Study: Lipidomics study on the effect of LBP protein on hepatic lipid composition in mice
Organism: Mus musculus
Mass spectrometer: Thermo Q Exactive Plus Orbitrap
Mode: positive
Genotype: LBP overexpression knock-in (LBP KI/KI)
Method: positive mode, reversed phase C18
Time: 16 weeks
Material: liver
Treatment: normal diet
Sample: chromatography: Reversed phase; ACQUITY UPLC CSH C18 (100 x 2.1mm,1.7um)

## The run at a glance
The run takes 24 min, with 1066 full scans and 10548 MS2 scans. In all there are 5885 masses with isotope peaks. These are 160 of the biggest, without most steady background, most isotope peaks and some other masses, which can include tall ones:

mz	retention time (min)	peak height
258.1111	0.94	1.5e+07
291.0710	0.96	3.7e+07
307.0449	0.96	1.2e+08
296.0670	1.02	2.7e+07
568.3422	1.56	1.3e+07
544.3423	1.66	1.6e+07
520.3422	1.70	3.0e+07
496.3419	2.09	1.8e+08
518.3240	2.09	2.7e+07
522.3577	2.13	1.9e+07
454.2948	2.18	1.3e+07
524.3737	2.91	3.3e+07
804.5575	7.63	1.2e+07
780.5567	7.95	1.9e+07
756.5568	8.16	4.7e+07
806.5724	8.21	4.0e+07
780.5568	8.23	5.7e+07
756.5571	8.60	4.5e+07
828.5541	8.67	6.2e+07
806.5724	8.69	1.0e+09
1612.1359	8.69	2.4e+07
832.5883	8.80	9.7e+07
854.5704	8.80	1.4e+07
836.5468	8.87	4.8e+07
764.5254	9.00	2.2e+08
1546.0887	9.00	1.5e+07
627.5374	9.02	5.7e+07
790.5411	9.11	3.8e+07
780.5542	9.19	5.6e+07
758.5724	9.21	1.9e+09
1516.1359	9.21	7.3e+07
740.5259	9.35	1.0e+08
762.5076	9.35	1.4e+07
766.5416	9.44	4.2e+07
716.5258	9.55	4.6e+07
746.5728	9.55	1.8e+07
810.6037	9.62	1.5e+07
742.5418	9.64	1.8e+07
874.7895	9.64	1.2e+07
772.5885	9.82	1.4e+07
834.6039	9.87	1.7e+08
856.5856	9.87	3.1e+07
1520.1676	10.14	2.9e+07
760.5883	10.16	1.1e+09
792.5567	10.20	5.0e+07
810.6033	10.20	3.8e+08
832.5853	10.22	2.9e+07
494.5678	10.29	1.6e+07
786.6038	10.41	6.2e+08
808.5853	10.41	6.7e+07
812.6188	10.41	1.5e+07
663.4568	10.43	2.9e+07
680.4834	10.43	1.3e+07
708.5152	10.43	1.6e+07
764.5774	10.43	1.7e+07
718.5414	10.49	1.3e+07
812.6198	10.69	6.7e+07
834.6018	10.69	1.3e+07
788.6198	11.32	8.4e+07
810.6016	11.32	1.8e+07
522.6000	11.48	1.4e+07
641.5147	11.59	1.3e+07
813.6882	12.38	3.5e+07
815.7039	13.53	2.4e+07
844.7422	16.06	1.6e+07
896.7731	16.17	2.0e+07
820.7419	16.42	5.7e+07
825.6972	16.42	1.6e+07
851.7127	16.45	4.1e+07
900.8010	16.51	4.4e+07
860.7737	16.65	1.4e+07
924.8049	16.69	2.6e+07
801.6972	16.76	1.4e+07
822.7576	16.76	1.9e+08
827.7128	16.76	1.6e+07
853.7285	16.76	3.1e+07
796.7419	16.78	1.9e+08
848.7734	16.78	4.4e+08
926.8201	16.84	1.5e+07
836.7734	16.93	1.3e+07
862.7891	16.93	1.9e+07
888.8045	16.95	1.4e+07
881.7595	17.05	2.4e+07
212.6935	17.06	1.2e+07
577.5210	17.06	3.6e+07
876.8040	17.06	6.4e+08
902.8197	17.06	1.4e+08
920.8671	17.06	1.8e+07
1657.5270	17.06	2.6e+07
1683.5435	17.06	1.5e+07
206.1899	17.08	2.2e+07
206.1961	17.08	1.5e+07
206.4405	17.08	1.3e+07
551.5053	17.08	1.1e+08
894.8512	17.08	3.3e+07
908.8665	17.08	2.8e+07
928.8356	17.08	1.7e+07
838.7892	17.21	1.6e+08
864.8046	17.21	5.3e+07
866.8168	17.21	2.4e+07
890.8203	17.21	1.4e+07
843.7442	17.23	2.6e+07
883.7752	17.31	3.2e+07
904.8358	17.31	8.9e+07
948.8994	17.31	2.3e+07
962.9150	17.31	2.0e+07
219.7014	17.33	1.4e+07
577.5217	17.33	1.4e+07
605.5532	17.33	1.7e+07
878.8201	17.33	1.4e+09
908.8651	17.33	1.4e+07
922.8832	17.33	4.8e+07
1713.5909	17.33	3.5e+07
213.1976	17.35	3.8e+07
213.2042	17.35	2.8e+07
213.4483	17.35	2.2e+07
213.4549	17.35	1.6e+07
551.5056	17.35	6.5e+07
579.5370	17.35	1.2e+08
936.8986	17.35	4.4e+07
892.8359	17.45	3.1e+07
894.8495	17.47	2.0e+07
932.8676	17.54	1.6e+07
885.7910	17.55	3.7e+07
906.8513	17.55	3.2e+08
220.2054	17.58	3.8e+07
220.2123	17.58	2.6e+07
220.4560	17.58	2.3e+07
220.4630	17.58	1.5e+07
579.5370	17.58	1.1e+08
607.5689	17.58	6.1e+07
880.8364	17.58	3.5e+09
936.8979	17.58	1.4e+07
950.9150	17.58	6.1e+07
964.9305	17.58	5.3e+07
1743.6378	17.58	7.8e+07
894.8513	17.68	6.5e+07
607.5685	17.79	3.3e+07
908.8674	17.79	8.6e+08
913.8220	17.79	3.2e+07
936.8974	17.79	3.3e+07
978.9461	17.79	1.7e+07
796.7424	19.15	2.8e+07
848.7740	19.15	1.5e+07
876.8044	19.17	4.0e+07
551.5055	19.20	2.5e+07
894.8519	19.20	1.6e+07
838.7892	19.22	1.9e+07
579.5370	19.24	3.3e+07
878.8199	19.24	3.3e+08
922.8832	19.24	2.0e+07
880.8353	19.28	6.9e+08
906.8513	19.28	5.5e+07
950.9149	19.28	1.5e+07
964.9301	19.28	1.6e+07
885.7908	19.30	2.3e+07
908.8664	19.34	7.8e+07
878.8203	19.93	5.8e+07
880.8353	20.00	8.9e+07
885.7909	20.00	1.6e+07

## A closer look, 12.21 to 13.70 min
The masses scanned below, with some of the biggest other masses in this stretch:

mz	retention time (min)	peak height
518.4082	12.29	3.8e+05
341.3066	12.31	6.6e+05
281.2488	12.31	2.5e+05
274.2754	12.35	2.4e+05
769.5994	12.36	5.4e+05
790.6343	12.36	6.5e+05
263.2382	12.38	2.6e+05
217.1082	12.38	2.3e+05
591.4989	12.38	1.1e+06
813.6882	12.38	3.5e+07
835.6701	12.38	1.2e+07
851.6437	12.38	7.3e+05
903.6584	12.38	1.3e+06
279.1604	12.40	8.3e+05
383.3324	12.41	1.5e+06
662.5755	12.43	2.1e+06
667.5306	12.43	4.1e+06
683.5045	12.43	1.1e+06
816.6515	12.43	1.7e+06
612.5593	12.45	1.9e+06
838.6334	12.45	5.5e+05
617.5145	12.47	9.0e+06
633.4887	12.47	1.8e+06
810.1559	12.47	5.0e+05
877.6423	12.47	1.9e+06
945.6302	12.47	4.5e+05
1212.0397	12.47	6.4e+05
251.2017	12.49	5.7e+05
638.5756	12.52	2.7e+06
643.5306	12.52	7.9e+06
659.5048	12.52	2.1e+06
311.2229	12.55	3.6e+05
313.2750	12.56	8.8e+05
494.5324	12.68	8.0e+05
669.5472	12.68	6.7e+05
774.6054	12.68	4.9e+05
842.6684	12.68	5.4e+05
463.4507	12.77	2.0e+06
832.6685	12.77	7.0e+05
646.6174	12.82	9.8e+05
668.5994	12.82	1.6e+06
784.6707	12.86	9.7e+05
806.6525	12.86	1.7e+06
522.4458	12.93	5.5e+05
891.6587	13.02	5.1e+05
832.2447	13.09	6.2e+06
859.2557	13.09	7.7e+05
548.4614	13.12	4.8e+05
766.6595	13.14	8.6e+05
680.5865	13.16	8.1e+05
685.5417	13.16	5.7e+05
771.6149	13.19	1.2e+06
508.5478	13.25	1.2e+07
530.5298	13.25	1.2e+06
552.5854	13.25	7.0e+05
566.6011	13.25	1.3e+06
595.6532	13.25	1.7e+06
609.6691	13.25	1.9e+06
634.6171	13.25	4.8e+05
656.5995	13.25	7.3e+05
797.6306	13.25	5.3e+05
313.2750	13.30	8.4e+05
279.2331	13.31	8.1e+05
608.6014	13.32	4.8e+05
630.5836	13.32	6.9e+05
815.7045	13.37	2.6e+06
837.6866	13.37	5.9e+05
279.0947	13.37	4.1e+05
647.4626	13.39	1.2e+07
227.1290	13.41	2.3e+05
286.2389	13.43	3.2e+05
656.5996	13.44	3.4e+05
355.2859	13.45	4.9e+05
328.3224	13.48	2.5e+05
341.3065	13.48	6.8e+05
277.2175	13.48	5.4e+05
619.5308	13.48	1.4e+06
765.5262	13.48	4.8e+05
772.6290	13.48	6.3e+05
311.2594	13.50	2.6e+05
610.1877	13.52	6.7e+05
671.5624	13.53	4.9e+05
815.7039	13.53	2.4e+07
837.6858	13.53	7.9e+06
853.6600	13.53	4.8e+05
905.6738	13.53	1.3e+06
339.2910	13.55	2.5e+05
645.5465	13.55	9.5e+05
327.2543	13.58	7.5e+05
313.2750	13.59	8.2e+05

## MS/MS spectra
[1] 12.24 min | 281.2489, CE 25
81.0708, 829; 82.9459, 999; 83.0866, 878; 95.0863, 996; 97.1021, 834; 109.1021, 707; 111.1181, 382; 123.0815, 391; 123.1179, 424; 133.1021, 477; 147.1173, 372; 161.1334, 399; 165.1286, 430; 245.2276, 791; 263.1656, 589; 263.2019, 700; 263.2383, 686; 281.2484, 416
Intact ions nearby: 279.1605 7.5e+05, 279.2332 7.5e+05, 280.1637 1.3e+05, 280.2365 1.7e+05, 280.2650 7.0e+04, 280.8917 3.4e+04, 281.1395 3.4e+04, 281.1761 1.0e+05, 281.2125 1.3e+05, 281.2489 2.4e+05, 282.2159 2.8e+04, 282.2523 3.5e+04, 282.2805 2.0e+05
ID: Ion formula C18H33O2+; adduct and structure open. The spectrum may be mixed.
Fragment ions: 281.2484 = precursor; 263.2383 = C18H31O+; 245.2276 = C18H29+; 165.1286 = C11H17O+; 147.1173 = C11H15+; 133.1021 = C10H13+; 123.1179 = C9H15+; 123.0815 = C8H11O+; 111.1181 = C8H15+; 109.1021 = C8H13+; 97.1021 = C7H13+; 95.0863 = C7H11+; 83.0866 = C6H11+; 81.0708 = C6H9+

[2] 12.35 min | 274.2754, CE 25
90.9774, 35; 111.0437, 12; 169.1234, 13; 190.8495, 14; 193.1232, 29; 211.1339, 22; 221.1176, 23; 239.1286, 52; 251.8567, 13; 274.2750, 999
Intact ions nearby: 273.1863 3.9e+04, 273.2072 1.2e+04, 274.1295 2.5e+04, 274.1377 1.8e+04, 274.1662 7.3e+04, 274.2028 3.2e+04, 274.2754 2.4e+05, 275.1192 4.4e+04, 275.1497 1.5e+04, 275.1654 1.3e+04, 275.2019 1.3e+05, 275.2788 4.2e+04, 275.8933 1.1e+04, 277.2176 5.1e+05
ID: Best ion formula, uncertain: C16H36NO2+.

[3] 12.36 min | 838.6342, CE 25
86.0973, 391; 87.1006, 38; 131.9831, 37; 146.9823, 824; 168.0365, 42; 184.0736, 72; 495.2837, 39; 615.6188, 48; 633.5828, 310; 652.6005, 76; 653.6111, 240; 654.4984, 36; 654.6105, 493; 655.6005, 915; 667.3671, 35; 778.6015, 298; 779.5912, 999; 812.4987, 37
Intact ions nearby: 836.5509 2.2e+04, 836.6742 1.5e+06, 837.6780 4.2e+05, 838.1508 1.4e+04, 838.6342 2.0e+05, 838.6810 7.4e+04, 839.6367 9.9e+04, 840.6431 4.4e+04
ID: Ion formula C46H90NNaO8P+; adduct and structure open. Class: Glycerophospholipids. Another ion of the same compound would help confirm this.
Fragment ions: 653.6111 = C41H81O5+; 633.5828 = C39H78NaO4+; 146.9823 = C2H5NaO4P+; 86.0973 = C5H12N+

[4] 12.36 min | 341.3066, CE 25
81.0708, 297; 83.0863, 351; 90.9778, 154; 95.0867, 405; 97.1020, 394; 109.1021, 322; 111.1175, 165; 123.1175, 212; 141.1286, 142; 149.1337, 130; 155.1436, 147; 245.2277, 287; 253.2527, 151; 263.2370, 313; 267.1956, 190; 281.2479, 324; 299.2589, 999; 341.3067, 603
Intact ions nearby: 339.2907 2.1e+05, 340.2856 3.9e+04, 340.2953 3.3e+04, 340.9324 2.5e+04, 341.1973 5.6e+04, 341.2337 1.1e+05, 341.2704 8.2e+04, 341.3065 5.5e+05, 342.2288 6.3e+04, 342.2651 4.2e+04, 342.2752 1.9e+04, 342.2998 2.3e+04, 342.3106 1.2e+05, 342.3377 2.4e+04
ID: C21H41O3+; most likely C21H40O3 as [M+H]+. No structure assigned.
Fragment ions: 341.3067 = precursor; 245.2277 = C18H29+; 155.1436 = C10H19O+; 149.1337 = C11H17+; 141.1286 = C9H17O+; 123.1175 = C9H15+; 111.1175 = C8H15+; 109.1021 = C8H13+; 97.1020 = C7H13+; 95.0867 = C7H11+; 83.0863 = C6H11+; 81.0708 = C6H9+

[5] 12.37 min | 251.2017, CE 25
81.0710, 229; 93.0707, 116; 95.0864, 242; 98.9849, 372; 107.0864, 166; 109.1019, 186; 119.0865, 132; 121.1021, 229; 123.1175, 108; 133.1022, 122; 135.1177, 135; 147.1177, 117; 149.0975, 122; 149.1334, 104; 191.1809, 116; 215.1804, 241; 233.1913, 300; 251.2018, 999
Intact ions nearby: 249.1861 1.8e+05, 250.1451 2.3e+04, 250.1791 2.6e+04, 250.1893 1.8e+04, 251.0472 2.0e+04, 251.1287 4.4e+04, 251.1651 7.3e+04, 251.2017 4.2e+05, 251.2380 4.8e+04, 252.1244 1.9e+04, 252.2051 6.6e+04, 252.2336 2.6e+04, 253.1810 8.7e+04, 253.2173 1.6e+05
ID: Ion formula C16H27O2+; adduct and structure open.
Fragment ions: 251.2018 = precursor; 233.1913 = C16H25O+; 215.1804 = C16H23+; 191.1809 = C14H23+; 149.1334 = C11H17+; 149.0975 = C10H13O+; 147.1177 = C11H15+; 135.1177 = C10H15+; 133.1022 = C10H13+; 123.1175 = C9H15+; 121.1021 = C9H13+; 119.0865 = C9H11+; 109.1019 = C8H13+; 107.0864 = C8H11+; 95.0864 = C7H11+; 93.0707 = C7H9+; 81.0710 = C6H9+

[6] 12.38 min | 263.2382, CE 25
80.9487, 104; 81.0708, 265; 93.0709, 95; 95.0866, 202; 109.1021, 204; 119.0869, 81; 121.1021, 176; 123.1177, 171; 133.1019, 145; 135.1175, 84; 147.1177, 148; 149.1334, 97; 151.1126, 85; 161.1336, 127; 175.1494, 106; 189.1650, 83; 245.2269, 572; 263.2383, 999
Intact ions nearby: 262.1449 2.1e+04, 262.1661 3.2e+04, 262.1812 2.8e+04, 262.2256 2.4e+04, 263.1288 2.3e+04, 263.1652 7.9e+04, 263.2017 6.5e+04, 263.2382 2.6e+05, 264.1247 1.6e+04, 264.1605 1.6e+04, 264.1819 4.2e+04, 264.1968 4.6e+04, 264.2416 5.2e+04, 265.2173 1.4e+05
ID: Ion formula C18H31O+; adduct and structure open.
Fragment ions: 263.2383 = precursor; 189.1650 = C14H21+; 175.1494 = C13H19+; 161.1336 = C12H17+; 151.1126 = C10H15O+; 149.1334 = C11H17+; 147.1177 = C11H15+; 135.1175 = C10H15+; 133.1019 = C10H13+; 123.1177 = C9H15+; 121.1021 = C9H13+; 119.0869 = C9H11+; 109.1021 = C8H13+; 95.0866 = C7H11+; 93.0709 = C7H9+; 81.0708 = C6H9+

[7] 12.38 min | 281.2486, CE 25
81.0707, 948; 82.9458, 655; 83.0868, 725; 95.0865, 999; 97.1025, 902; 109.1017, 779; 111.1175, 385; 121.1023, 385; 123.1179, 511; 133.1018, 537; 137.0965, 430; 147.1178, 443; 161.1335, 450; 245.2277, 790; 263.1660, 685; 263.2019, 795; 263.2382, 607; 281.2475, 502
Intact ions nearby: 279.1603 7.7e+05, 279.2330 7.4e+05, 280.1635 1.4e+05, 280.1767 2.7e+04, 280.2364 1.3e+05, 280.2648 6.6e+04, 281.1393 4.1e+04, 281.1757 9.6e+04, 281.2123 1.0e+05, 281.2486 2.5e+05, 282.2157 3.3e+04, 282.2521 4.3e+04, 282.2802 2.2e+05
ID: Losses from the precursor: H2O to 263.2382, 2 H2O to 245.2277. Candidate ion formulas, none certain: C18H33O2+, score 0.91. Assuming C18H33O2+: fragment formulas: 263.2382 C18H31O+, 245.2277 C18H29+, 147.1178 C11H15+, 137.0965 C9H13O+, 133.1018 C10H13+, 123.1179 C9H15+, 121.1023 C9H13+, 111.1175 C8H15+, 109.1017 C8H13+, 97.1025 C7H13+, 95.0865 C7H11+, 83.0868 C6H11+, 81.0707 C6H9+. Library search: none. The spectrum may be mixed.

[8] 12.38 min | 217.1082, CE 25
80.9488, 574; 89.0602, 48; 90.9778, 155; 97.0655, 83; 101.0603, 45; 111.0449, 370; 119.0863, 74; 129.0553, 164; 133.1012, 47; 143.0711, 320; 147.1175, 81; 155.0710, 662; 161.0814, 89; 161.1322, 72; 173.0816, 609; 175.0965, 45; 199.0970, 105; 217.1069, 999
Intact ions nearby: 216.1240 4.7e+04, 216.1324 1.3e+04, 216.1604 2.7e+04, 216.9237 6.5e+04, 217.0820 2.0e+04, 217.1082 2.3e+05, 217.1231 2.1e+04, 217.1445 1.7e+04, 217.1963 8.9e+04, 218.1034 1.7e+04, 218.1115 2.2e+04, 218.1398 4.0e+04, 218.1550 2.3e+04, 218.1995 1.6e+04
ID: Low-mass fragments fit 147.1175 C11H15+, 143.0711 C7H11O3+, 129.0553 C6H9O3+, 111.0449 C6H7O2+, 101.0603 C5H9O2+, 97.0655 C6H9O+, 89.0602 C4H9O2+. No confident formula. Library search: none.

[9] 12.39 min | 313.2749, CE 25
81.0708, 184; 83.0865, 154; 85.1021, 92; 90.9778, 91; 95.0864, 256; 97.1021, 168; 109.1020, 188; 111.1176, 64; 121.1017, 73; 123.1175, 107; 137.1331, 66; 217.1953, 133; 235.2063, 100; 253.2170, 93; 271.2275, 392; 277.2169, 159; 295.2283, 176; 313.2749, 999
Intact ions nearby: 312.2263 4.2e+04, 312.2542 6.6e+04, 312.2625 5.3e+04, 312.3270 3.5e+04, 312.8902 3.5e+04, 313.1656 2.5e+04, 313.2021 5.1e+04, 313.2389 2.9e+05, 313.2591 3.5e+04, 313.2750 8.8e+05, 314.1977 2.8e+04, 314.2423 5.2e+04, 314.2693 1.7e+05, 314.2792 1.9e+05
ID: Ion formula C19H37O3+; adduct and structure open. Possibly formed in the source.
Fragment ions: 313.2749 = precursor; 137.1331 = C10H17+; 123.1175 = C9H15+; 121.1017 = C9H13+; 111.1176 = C8H15+; 109.1020 = C8H13+; 97.1021 = C7H13+; 95.0864 = C7H11+; 85.1021 = C6H13+; 83.0865 = C6H11+; 81.0708 = C6H9+

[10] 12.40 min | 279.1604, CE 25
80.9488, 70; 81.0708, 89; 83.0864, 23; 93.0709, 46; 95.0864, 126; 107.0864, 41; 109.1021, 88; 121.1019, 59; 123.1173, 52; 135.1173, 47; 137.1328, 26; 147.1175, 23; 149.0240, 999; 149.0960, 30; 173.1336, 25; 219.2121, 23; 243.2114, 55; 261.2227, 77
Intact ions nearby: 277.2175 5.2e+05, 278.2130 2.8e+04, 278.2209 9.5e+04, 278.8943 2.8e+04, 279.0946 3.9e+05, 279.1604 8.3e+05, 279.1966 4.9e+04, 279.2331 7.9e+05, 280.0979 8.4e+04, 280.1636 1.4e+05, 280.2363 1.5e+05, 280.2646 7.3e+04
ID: C16H23O4+; most likely C16H22O4 as [M+H]+. No structure assigned. The spectrum may be mixed.
Fragment ions: 149.0240 = C8H5O3+; 135.1173 = C10H15+; 123.1173 = C9H15+; 121.1019 = C9H13+; 109.1021 = C8H13+; 107.0864 = C8H11+; 95.0864 = C7H11+; 93.0709 = C7H9+; 81.0708 = C6H9+

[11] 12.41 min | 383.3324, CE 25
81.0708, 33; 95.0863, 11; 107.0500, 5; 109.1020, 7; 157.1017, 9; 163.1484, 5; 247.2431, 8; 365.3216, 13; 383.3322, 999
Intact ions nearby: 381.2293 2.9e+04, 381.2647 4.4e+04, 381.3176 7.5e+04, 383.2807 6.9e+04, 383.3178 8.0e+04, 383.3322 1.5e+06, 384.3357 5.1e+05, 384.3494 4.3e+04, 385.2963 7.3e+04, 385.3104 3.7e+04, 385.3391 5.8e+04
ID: [M+H]+ of C27H42O; best candidate, uncertain: 3,5-cholestadien-7-one, CC(C)CCCC(C)C1CCC2C3C(=O)C=C4C=CCCC4(C)C3CCC12C. Class: Steroids and steroid derivatives.
Candidates, with the chance of each: 51% 3,5-cholestadien-7-one, CC(C)CCCC(C)C1CCC2C3C(=O)C=C4C=CCCC4(C)C3CCC12C as [M+H]+; 13% CC(C)CCCC(C)C1CCC2C3=CC=C4CC(=O)CCC4(C)C3CCC21C as [M+H]+; 4% 7-Oxocholesterol, CC(C)CCCC(C)C1CCC2C3C(=O)C=C4CC(O)CCC4(C)C3CCC12C as [M+H-H2O]+; 4% CC(C)CCCC(C)C1CCC2C3C(C=O)=C4C=CCCC4(C)C3CCC12C as [M+H]+; 28% something else
Fragment ions: 383.3322 = precursor; 247.2431 = C18H31+; 157.1017 = C12H13+; 109.1020 = C8H13+; 107.0500 = C7H7O+; 95.0863 = C7H11+; 81.0708 = C6H9+

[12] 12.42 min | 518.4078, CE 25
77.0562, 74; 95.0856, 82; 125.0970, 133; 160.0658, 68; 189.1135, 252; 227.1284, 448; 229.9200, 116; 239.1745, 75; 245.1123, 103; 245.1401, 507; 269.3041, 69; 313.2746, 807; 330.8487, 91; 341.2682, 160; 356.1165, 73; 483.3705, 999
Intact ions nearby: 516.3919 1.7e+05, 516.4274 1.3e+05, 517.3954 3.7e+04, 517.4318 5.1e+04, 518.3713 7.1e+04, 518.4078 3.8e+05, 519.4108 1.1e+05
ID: Best ion formula, uncertain: C28H56NO7+.
Fragment ions: 483.3705 = C28H51O6+; 245.1401 = C12H21O5+; 189.1135 = C9H17O4+; 125.0970 = C8H13O+; 95.0856 = C7H11+

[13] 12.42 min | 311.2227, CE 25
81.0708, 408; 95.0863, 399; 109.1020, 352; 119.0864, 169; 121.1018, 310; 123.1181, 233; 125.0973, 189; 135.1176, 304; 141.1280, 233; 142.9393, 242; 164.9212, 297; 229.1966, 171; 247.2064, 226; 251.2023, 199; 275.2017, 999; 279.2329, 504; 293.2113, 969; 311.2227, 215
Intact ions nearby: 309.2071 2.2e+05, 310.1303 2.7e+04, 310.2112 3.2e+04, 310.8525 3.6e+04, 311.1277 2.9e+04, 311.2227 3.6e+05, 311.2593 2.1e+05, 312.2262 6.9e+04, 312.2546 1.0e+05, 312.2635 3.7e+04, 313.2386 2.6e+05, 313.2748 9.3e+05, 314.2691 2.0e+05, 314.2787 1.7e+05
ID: Ion formula C18H31O4+; adduct and structure open.
Fragment ions: 311.2227 = precursor; 251.2023 = C16H27O2+; 229.1966 = C17H25+; 141.1280 = C9H17O+; 135.1176 = C10H15+; 125.0973 = C8H13O+; 123.1181 = C9H15+; 121.1018 = C9H13+; 119.0864 = C9H11+; 109.1020 = C8H13+; 95.0863 = C7H11+; 81.0708 = C6H9+

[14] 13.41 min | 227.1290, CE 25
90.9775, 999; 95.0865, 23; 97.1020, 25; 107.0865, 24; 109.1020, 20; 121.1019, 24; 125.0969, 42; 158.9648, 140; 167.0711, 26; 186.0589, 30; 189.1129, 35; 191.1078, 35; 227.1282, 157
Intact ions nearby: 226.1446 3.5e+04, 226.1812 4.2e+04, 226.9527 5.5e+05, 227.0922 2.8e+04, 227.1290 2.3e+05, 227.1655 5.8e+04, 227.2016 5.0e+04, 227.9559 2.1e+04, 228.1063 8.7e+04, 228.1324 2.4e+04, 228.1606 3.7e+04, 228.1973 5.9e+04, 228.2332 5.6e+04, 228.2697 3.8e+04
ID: Best ion formula, uncertain: C12H19O4+. Possibly formed in the source. Much of the strong signal is not assigned to this ion. The spectrum may be mixed.

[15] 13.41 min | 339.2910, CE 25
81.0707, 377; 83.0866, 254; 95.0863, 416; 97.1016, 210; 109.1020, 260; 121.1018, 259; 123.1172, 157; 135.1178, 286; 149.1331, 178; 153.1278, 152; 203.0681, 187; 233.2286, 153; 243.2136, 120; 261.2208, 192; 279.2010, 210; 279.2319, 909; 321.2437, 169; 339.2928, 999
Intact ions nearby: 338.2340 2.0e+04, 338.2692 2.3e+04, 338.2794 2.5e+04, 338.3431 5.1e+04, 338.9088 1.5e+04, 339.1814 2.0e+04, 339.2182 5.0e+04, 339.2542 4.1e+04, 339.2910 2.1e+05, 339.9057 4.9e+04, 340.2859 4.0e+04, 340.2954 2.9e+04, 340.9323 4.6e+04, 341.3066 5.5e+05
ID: Ion formula C21H39O3+; adduct and structure open.
Fragment ions: 339.2928 = precursor; 243.2136 = C18H27+; 233.2286 = C17H29+; 153.1278 = C10H17O+; 149.1331 = C11H17+; 135.1178 = C10H15+; 123.1172 = C9H15+; 121.1018 = C9H13+; 109.1020 = C8H13+; 97.1016 = C7H13+; 95.0863 = C7H11+; 83.0866 = C6H11+; 81.0707 = C6H9+

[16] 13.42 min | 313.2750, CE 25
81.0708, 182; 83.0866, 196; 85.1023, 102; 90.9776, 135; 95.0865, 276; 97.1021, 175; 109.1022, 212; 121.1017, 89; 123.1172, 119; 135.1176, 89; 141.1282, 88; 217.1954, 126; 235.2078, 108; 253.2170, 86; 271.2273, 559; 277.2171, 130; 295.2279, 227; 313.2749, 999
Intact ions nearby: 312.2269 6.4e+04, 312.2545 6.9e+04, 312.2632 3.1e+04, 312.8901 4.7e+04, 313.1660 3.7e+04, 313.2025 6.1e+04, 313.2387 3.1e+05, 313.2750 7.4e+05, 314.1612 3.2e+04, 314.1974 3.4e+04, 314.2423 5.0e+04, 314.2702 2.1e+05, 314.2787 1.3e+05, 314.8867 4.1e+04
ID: Ion formula C19H37O3+; adduct and structure open. Possibly formed in the source.
Fragment ions: 313.2749 = precursor; 235.2078 = C16H27O+; 141.1282 = C9H17O+; 135.1176 = C10H15+; 123.1172 = C9H15+; 121.1017 = C9H13+; 109.1022 = C8H13+; 97.1021 = C7H13+; 95.0865 = C7H11+; 85.1023 = C6H13+; 83.0866 = C6H11+; 81.0708 = C6H9+

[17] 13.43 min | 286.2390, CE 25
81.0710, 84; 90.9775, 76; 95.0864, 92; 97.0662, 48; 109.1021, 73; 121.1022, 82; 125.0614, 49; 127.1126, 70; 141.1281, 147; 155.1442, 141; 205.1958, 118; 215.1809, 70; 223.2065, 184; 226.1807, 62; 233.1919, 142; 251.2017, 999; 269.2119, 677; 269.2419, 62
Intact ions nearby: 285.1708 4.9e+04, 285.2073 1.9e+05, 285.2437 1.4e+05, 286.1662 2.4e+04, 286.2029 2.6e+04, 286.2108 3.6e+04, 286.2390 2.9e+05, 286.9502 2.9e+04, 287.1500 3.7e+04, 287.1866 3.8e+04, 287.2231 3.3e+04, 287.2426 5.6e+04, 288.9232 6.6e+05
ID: C16H32NO3+; most likely C16H28O3 as [M+NH4]+. No structure assigned.
Fragment ions: 251.2017 = C16H27O2+; 233.1919 = C16H25O+; 223.2065 = C15H27O+; 215.1809 = C16H23+; 205.1958 = C15H25+; 155.1442 = C10H19O+; 141.1281 = C9H17O+; 127.1126 = C8H15O+; 125.0614 = C7H9O2+; 121.1022 = C9H13+; 109.1021 = C8H13+; 97.0662 = C6H9O+; 95.0864 = C7H11+; 81.0710 = C6H9+

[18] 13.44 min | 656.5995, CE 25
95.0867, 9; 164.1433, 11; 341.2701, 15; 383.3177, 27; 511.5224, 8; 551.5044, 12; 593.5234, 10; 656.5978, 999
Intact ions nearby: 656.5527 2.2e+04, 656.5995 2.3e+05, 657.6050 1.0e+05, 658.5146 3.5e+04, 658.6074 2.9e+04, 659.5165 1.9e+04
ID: Likely the lipid Cer 41:2;O2 (C41H79NO3, [M+Na]+). Another ion of the same compound would help confirm this.
Fragment ions: 656.5978 = precursor; 164.1433 = C9H19NNa+; 95.0867 = C7H11+

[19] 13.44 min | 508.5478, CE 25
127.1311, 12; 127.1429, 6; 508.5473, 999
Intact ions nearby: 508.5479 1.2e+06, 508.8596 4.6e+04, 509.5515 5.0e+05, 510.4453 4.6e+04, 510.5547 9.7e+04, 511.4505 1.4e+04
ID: Ion formula C34H70NO+; adduct and structure open. A better scan would help confirm this.

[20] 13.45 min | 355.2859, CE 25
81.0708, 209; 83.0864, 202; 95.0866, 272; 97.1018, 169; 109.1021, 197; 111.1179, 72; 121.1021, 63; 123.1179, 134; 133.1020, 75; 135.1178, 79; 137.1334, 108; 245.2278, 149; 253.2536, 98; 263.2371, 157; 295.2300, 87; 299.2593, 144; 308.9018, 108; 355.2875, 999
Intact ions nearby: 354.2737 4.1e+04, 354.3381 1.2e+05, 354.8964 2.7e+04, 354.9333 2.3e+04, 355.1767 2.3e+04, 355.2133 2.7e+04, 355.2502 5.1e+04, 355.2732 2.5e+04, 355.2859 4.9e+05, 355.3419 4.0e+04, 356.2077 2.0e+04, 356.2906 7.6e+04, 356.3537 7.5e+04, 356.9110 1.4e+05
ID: Ion formula C21H39O4+; adduct and structure open. A better scan would help confirm this.
Fragment ions: 355.2875 = precursor; 295.2300 = C18H31O3+; 245.2278 = C18H29+; 137.1334 = C10H17+; 135.1178 = C10H15+; 133.1020 = C10H13+; 123.1179 = C9H15+; 121.1021 = C9H13+; 111.1179 = C8H15+; 109.1021 = C8H13+; 97.1018 = C7H13+; 95.0866 = C7H11+; 83.0864 = C6H11+; 81.0708 = C6H9+

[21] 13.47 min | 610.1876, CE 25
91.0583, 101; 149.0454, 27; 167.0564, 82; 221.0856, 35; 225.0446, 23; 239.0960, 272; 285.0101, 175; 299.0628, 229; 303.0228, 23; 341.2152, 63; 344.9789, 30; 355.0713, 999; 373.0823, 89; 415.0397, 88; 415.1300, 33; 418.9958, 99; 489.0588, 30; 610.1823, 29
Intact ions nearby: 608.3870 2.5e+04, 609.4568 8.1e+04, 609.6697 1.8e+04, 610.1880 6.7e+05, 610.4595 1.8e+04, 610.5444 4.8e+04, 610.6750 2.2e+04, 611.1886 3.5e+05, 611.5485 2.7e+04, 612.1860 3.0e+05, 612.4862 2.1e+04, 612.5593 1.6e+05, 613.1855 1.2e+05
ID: Likely siloxane background ion.

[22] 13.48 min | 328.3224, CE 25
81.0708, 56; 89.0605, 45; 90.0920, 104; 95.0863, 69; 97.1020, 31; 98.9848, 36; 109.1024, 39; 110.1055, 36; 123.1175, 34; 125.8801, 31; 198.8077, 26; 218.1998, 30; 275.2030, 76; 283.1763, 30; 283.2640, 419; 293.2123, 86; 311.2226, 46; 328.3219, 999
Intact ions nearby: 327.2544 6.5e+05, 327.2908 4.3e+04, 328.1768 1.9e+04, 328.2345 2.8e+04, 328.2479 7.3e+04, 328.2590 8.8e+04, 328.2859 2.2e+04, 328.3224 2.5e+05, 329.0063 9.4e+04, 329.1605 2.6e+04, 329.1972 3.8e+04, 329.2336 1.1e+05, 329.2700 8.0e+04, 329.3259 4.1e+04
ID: Best ion formula, uncertain: C20H42NO2+. The call may need more than this one scan.

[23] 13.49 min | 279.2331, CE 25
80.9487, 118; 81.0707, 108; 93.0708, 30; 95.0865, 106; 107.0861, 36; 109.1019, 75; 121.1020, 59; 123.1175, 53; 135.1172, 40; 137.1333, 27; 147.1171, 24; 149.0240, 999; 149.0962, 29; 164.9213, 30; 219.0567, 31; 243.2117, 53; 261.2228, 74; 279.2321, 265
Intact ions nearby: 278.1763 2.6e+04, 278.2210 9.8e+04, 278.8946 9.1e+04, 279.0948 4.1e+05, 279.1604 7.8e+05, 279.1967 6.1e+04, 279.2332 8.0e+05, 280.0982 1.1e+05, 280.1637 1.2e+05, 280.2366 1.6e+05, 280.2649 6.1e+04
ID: Ion formula C18H31O2+; adduct and structure open. The spectrum may be mixed.

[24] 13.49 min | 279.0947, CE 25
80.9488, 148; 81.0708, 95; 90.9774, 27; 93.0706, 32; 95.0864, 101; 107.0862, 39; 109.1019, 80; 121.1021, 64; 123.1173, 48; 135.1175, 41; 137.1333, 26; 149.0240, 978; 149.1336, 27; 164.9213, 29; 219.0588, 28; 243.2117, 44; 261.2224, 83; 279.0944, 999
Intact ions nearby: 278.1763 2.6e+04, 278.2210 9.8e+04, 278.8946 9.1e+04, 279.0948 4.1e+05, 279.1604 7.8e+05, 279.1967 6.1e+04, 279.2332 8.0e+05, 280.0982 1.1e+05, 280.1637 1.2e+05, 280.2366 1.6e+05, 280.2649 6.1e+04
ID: Best ion formula, uncertain: C18H16OP+. A better scan would help confirm this. The spectrum may be mixed.

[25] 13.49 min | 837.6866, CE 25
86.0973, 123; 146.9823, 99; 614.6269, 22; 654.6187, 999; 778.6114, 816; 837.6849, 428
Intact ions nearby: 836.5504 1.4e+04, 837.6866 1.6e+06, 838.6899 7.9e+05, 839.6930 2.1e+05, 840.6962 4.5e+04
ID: Ion formula C47H95N2NaO6P+; adduct and structure open.

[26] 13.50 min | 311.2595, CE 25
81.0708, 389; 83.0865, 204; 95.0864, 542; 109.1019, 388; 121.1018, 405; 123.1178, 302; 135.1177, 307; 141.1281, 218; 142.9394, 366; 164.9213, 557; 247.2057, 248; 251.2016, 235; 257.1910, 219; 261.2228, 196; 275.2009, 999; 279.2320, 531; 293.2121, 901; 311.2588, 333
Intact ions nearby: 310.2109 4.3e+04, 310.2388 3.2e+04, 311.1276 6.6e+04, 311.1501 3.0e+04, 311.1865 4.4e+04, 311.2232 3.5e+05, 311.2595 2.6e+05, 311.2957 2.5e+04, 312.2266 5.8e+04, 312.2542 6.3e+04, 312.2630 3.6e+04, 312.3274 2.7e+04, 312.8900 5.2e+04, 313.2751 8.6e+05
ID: Best ion formula, uncertain: C19H35O3+. The call may need more than this one scan. The spectrum may be mixed.
Fragment ions: 311.2588 = precursor; 261.2228 = C18H29O+; 141.1281 = C9H17O+; 135.1177 = C10H15+; 123.1178 = C9H15+; 121.1018 = C9H13+; 109.1019 = C8H13+; 95.0864 = C7H11+; 83.0865 = C6H11+; 81.0708 = C6H9+

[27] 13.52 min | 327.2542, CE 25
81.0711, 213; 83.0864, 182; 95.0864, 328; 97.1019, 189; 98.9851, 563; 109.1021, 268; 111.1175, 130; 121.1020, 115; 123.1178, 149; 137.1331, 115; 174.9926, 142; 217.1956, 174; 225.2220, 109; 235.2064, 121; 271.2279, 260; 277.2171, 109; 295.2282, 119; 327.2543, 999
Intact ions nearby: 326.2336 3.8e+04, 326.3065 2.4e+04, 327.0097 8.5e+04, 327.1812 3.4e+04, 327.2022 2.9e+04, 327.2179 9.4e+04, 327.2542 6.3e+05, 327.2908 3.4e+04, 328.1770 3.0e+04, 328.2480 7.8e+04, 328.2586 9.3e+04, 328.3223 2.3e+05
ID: Ion formula C19H35O4+; adduct and structure open. A better scan would help confirm this.
Fragment ions: 327.2543 = precursor; 295.2282 = C18H31O3+; 137.1331 = C10H17+; 123.1178 = C9H15+; 121.1020 = C9H13+; 111.1175 = C8H15+; 109.1021 = C8H13+; 97.1019 = C7H13+; 95.0864 = C7H11+; 83.0864 = C6H11+; 81.0711 = C6H9+

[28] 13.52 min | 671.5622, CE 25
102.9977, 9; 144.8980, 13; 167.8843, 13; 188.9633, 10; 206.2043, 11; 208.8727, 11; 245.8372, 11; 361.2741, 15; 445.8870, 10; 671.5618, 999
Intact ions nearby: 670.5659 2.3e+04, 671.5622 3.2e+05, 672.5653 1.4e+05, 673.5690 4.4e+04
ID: Likely inorganic or metal-containing ion.

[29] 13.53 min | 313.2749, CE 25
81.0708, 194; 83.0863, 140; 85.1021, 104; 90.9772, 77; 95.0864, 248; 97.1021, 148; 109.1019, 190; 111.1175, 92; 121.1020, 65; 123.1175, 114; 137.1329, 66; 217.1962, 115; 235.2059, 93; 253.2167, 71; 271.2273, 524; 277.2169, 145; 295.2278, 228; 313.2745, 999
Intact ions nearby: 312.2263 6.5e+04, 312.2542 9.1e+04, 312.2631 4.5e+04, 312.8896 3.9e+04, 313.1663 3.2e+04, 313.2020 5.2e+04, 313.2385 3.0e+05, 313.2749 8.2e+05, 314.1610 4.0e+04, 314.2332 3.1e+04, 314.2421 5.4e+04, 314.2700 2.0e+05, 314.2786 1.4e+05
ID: Ion formula C19H37O3+; adduct and structure open. Possibly formed in the source.
Fragment ions: 313.2745 = precursor; 217.1962 = C16H25+; 137.1329 = C10H17+; 123.1175 = C9H15+; 121.1020 = C9H13+; 111.1175 = C8H15+; 109.1019 = C8H13+; 97.1021 = C7H13+; 95.0864 = C7H11+; 85.1021 = C6H13+; 83.0863 = C6H11+; 81.0708 = C6H9+

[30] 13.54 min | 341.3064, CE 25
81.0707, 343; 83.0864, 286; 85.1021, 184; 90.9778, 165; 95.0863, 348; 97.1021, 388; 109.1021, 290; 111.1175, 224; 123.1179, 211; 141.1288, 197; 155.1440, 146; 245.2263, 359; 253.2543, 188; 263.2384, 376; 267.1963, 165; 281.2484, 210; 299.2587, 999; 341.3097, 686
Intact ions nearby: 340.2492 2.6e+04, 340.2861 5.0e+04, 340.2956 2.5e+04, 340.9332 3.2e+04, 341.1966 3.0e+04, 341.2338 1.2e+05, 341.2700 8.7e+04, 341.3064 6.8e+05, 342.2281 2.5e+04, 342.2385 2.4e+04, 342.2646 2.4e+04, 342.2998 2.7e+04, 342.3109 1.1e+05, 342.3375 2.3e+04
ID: C21H41O3+; most likely C21H40O3 as [M+H]+. No structure assigned.
Fragment ions: 341.3097 = precursor; 263.2384 = C18H31O+; 253.2543 = C17H33O+; 155.1440 = C10H19O+; 141.1288 = C9H17O+; 123.1179 = C9H15+; 111.1175 = C8H15+; 109.1021 = C8H13+; 97.1021 = C7H13+; 95.0863 = C7H11+; 85.1021 = C6H13+; 83.0864 = C6H11+; 81.0707 = C6H9+

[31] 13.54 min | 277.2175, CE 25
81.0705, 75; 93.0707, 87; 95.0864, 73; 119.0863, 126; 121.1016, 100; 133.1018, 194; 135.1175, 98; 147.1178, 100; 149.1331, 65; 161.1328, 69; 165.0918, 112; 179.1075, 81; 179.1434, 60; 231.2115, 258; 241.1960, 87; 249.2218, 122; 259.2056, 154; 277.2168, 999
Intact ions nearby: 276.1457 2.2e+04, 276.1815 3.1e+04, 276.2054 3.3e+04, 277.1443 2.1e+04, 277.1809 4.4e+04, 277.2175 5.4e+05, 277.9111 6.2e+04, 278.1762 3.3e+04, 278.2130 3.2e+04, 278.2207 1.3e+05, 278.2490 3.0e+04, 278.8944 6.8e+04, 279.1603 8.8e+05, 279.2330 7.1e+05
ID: Ion formula C18H29O2+; adduct and structure open.
Fragment ions: 277.2168 = precursor; 179.1075 = C11H15O2+; 165.0918 = C10H13O2+; 149.1331 = C11H17+; 147.1178 = C11H15+; 135.1175 = C10H15+; 133.1018 = C10H13+; 121.1016 = C9H13+; 119.0863 = C9H11+; 95.0864 = C7H11+; 93.0707 = C7H9+; 81.0705 = C6H9+

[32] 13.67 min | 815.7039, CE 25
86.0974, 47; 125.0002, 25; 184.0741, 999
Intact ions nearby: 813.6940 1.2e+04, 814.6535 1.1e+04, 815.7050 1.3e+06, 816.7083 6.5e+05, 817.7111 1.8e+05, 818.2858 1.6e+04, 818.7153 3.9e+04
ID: Comes out with scan 25, and the two masses fit one molecule, C47H95N2O6P, as [M+Na]+ there and [M+H]+ here. Lipid SM 42:1;O2 (C47H95N2O6P, [M+H]+); chains and positions are not fixed.
Fragment ions: 184.0741 = C5H15NO4P+; 86.0974 = C5H12N+

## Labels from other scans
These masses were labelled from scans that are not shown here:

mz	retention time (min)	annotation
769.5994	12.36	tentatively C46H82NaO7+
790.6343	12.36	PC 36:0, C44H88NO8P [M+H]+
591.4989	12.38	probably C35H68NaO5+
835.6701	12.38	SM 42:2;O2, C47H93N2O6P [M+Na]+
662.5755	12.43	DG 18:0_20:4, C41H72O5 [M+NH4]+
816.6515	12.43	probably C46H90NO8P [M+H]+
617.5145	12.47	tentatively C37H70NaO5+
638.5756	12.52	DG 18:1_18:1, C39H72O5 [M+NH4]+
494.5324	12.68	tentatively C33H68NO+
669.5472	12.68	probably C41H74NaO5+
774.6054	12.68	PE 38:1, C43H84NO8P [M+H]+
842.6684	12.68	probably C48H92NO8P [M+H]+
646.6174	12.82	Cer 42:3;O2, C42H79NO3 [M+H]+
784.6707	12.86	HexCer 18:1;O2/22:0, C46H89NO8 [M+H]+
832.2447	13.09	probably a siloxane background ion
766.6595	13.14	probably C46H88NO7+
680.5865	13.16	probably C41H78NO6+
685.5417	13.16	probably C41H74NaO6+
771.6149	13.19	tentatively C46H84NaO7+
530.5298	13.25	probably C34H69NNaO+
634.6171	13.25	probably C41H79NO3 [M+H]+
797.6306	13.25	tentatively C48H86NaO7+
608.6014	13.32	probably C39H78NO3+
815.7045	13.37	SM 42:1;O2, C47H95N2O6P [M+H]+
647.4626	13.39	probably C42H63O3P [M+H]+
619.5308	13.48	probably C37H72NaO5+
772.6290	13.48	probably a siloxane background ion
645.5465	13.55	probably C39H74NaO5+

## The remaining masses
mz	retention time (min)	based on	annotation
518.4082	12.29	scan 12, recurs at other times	tentatively C28H56NO7+ (perhaps background, or a peak's tail)
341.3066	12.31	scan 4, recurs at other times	probably C21H40O3 [M+H]+ (perhaps background, or a peak's tail)
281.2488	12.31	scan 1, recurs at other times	C18H33O2+ (the spectrum may be mixed) (perhaps background, or a peak's tail)
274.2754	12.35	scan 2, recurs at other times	tentatively C16H36NO2+ (perhaps background, or a peak's tail)
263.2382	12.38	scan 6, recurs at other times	C18H31O+ (perhaps background, or a peak's tail)
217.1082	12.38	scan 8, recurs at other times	unknown (perhaps background, or a peak's tail)
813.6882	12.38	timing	probably [M+H]+ of the molecule that gives 835.6701 (SM 42:2;O2)
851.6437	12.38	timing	probably [M+K]+ of the molecule that gives 835.6701 (SM 42:2;O2)
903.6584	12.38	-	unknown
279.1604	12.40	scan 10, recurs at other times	probably C16H22O4 [M+H]+ (the spectrum may be mixed) (perhaps background, or a peak's tail)
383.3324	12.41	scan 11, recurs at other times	tentatively 3,5-cholestadien-7-one, C27H42O [M+H]+ (perhaps background, or a peak's tail)
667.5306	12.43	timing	probably [M+Na]+ of the molecule that gives 662.5755 (DG 18:0_20:4)
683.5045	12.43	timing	probably [M+K]+ of the molecule that gives 662.5755 (DG 18:0_20:4)
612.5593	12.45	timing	probably [M+NH4]+ of the molecule that gives 617.5145 (tentatively C37H70O5)
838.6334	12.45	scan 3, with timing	probably [M+Na]+ of the molecule that gives 816.6515 (C46H90NO8P)
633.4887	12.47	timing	probably [M+K]+ of the molecule that gives 617.5145 (tentatively C37H70O5)
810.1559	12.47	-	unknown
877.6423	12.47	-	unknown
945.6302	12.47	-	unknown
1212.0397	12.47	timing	probably [2M+Na]+ of the molecule that gives 617.5145 (tentatively C37H70O5)
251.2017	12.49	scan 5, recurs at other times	C16H27O2+ (perhaps background, or a peak's tail)
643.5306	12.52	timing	probably [M+Na]+ of the molecule that gives 638.5756 (DG 18:1_18:1)
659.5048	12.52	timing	probably [M+K]+ of the molecule that gives 638.5756 (DG 18:1_18:1)
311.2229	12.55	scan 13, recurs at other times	C18H31O4+ (perhaps background, or a peak's tail)
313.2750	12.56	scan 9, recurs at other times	C19H37O3+ (perhaps background, or a peak's tail)
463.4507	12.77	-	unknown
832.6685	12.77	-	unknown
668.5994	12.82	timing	probably [M+Na]+ of the molecule that gives 646.6174 (Cer 42:3;O2)
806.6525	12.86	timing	probably [M+Na]+ of the molecule that gives 784.6707 (HexCer 18:1;O2/22:0)
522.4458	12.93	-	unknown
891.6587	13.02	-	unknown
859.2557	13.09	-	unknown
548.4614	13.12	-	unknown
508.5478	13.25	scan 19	probably C34H70NO+
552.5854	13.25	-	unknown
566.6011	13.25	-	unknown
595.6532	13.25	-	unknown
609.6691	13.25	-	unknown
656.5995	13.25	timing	probably [M+Na]+ of the molecule that gives 634.6171 (C41H79NO3)
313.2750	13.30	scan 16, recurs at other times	C19H37O3+ (perhaps background, or a peak's tail)
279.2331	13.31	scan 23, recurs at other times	probably C18H31O2+ (the spectrum may be mixed) (perhaps background, or a peak's tail)
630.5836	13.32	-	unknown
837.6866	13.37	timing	probably [M+Na]+ of the molecule that gives 815.7045 (SM 42:1;O2)
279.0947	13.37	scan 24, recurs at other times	tentatively C18H16OP+ (the spectrum may be mixed) (perhaps background, or a peak's tail)
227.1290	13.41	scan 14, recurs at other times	tentatively C12H19O4+ (the spectrum may be mixed) (perhaps background, or a peak's tail)
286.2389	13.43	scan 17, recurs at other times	probably C16H28O3 [M+NH4]+ (perhaps background, or a peak's tail)
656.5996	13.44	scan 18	likely Cer 41:2;O2, C41H79NO3 [M+Na]+
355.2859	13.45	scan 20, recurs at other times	probably C21H39O4+ (perhaps background, or a peak's tail)
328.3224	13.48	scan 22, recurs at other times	tentatively C20H42NO2+ (perhaps background, or a peak's tail)
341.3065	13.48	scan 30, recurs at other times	probably C21H40O3 [M+H]+ (perhaps background, or a peak's tail)
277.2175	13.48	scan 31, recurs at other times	C18H29O2+ (perhaps background, or a peak's tail)
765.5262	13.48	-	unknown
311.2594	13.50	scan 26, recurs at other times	tentatively C19H35O3+ (the spectrum may be mixed) (perhaps background, or a peak's tail)
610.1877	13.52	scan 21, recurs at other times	probably a siloxane background ion (perhaps background, or a peak's tail)
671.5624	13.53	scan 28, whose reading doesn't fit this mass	unknown
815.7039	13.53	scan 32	SM 42:1;O2, C47H95N2O6P [M+H]+
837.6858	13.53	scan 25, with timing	probably [M+Na]+ of the molecule that gives 815.7039 (SM 42:1;O2)
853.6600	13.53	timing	probably [M+K]+ of the molecule that gives 815.7039 (SM 42:1;O2)
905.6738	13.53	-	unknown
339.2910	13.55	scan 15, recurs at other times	C21H39O3+ (perhaps background, or a peak's tail)
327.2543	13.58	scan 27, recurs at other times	probably C19H35O4+ (perhaps background, or a peak's tail)
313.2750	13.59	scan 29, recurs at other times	C19H37O3+ (perhaps background, or a peak's tail)

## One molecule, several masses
- At 12.38 min, 3 masses probably come from one molecule, SM 42:2;O2 (C47H93N2O6P): 835.6701 [M+Na]+, 813.6882 [M+H]+ and 851.6437 [M+K]+.
- At 12.43 min, 3 masses probably come from one molecule, DG 18:0_20:4 (C41H72O5): 662.5755 [M+NH4]+, 667.5306 [M+Na]+ and 683.5045 [M+K]+.
- At 12.43 min, 2 masses probably come from one molecule, C46H90NO8P: 816.6515 [M+H]+ and 838.6334 [M+Na]+.
- At 12.47 min, 4 masses probably come from one molecule, C37H70O5: 617.5145 [M+Na]+, 612.5593 [M+NH4]+, 633.4887 [M+K]+ and 1212.0397 [2M+Na]+.
- At 12.52 min, 3 masses probably come from one molecule, DG 18:1_18:1 (C39H72O5): 638.5756 [M+NH4]+, 643.5306 [M+Na]+ and 659.5048 [M+K]+.
- At 12.82 min, 2 masses probably come from one molecule, Cer 42:3;O2 (C42H79NO3): 646.6174 [M+H]+ and 668.5994 [M+Na]+.
- At 12.86 min, 2 masses probably come from one molecule, HexCer 18:1;O2/22:0 (C46H89NO8): 784.6707 [M+H]+ and 806.6525 [M+Na]+.
- At 13.25 min, 2 masses probably come from one molecule, C41H79NO3: 634.6171 [M+H]+ and 656.5995 [M+Na]+.
- At 13.37 min, 2 masses probably come from one molecule, SM 42:1;O2 (C47H95N2O6P): 815.7045 [M+H]+ and 837.6866 [M+Na]+.
- At 13.53 min, 3 masses probably come from one molecule, SM 42:1;O2 (C47H95N2O6P): 815.7039 [M+H]+, 837.6858 [M+Na]+ and 853.6600 [M+K]+.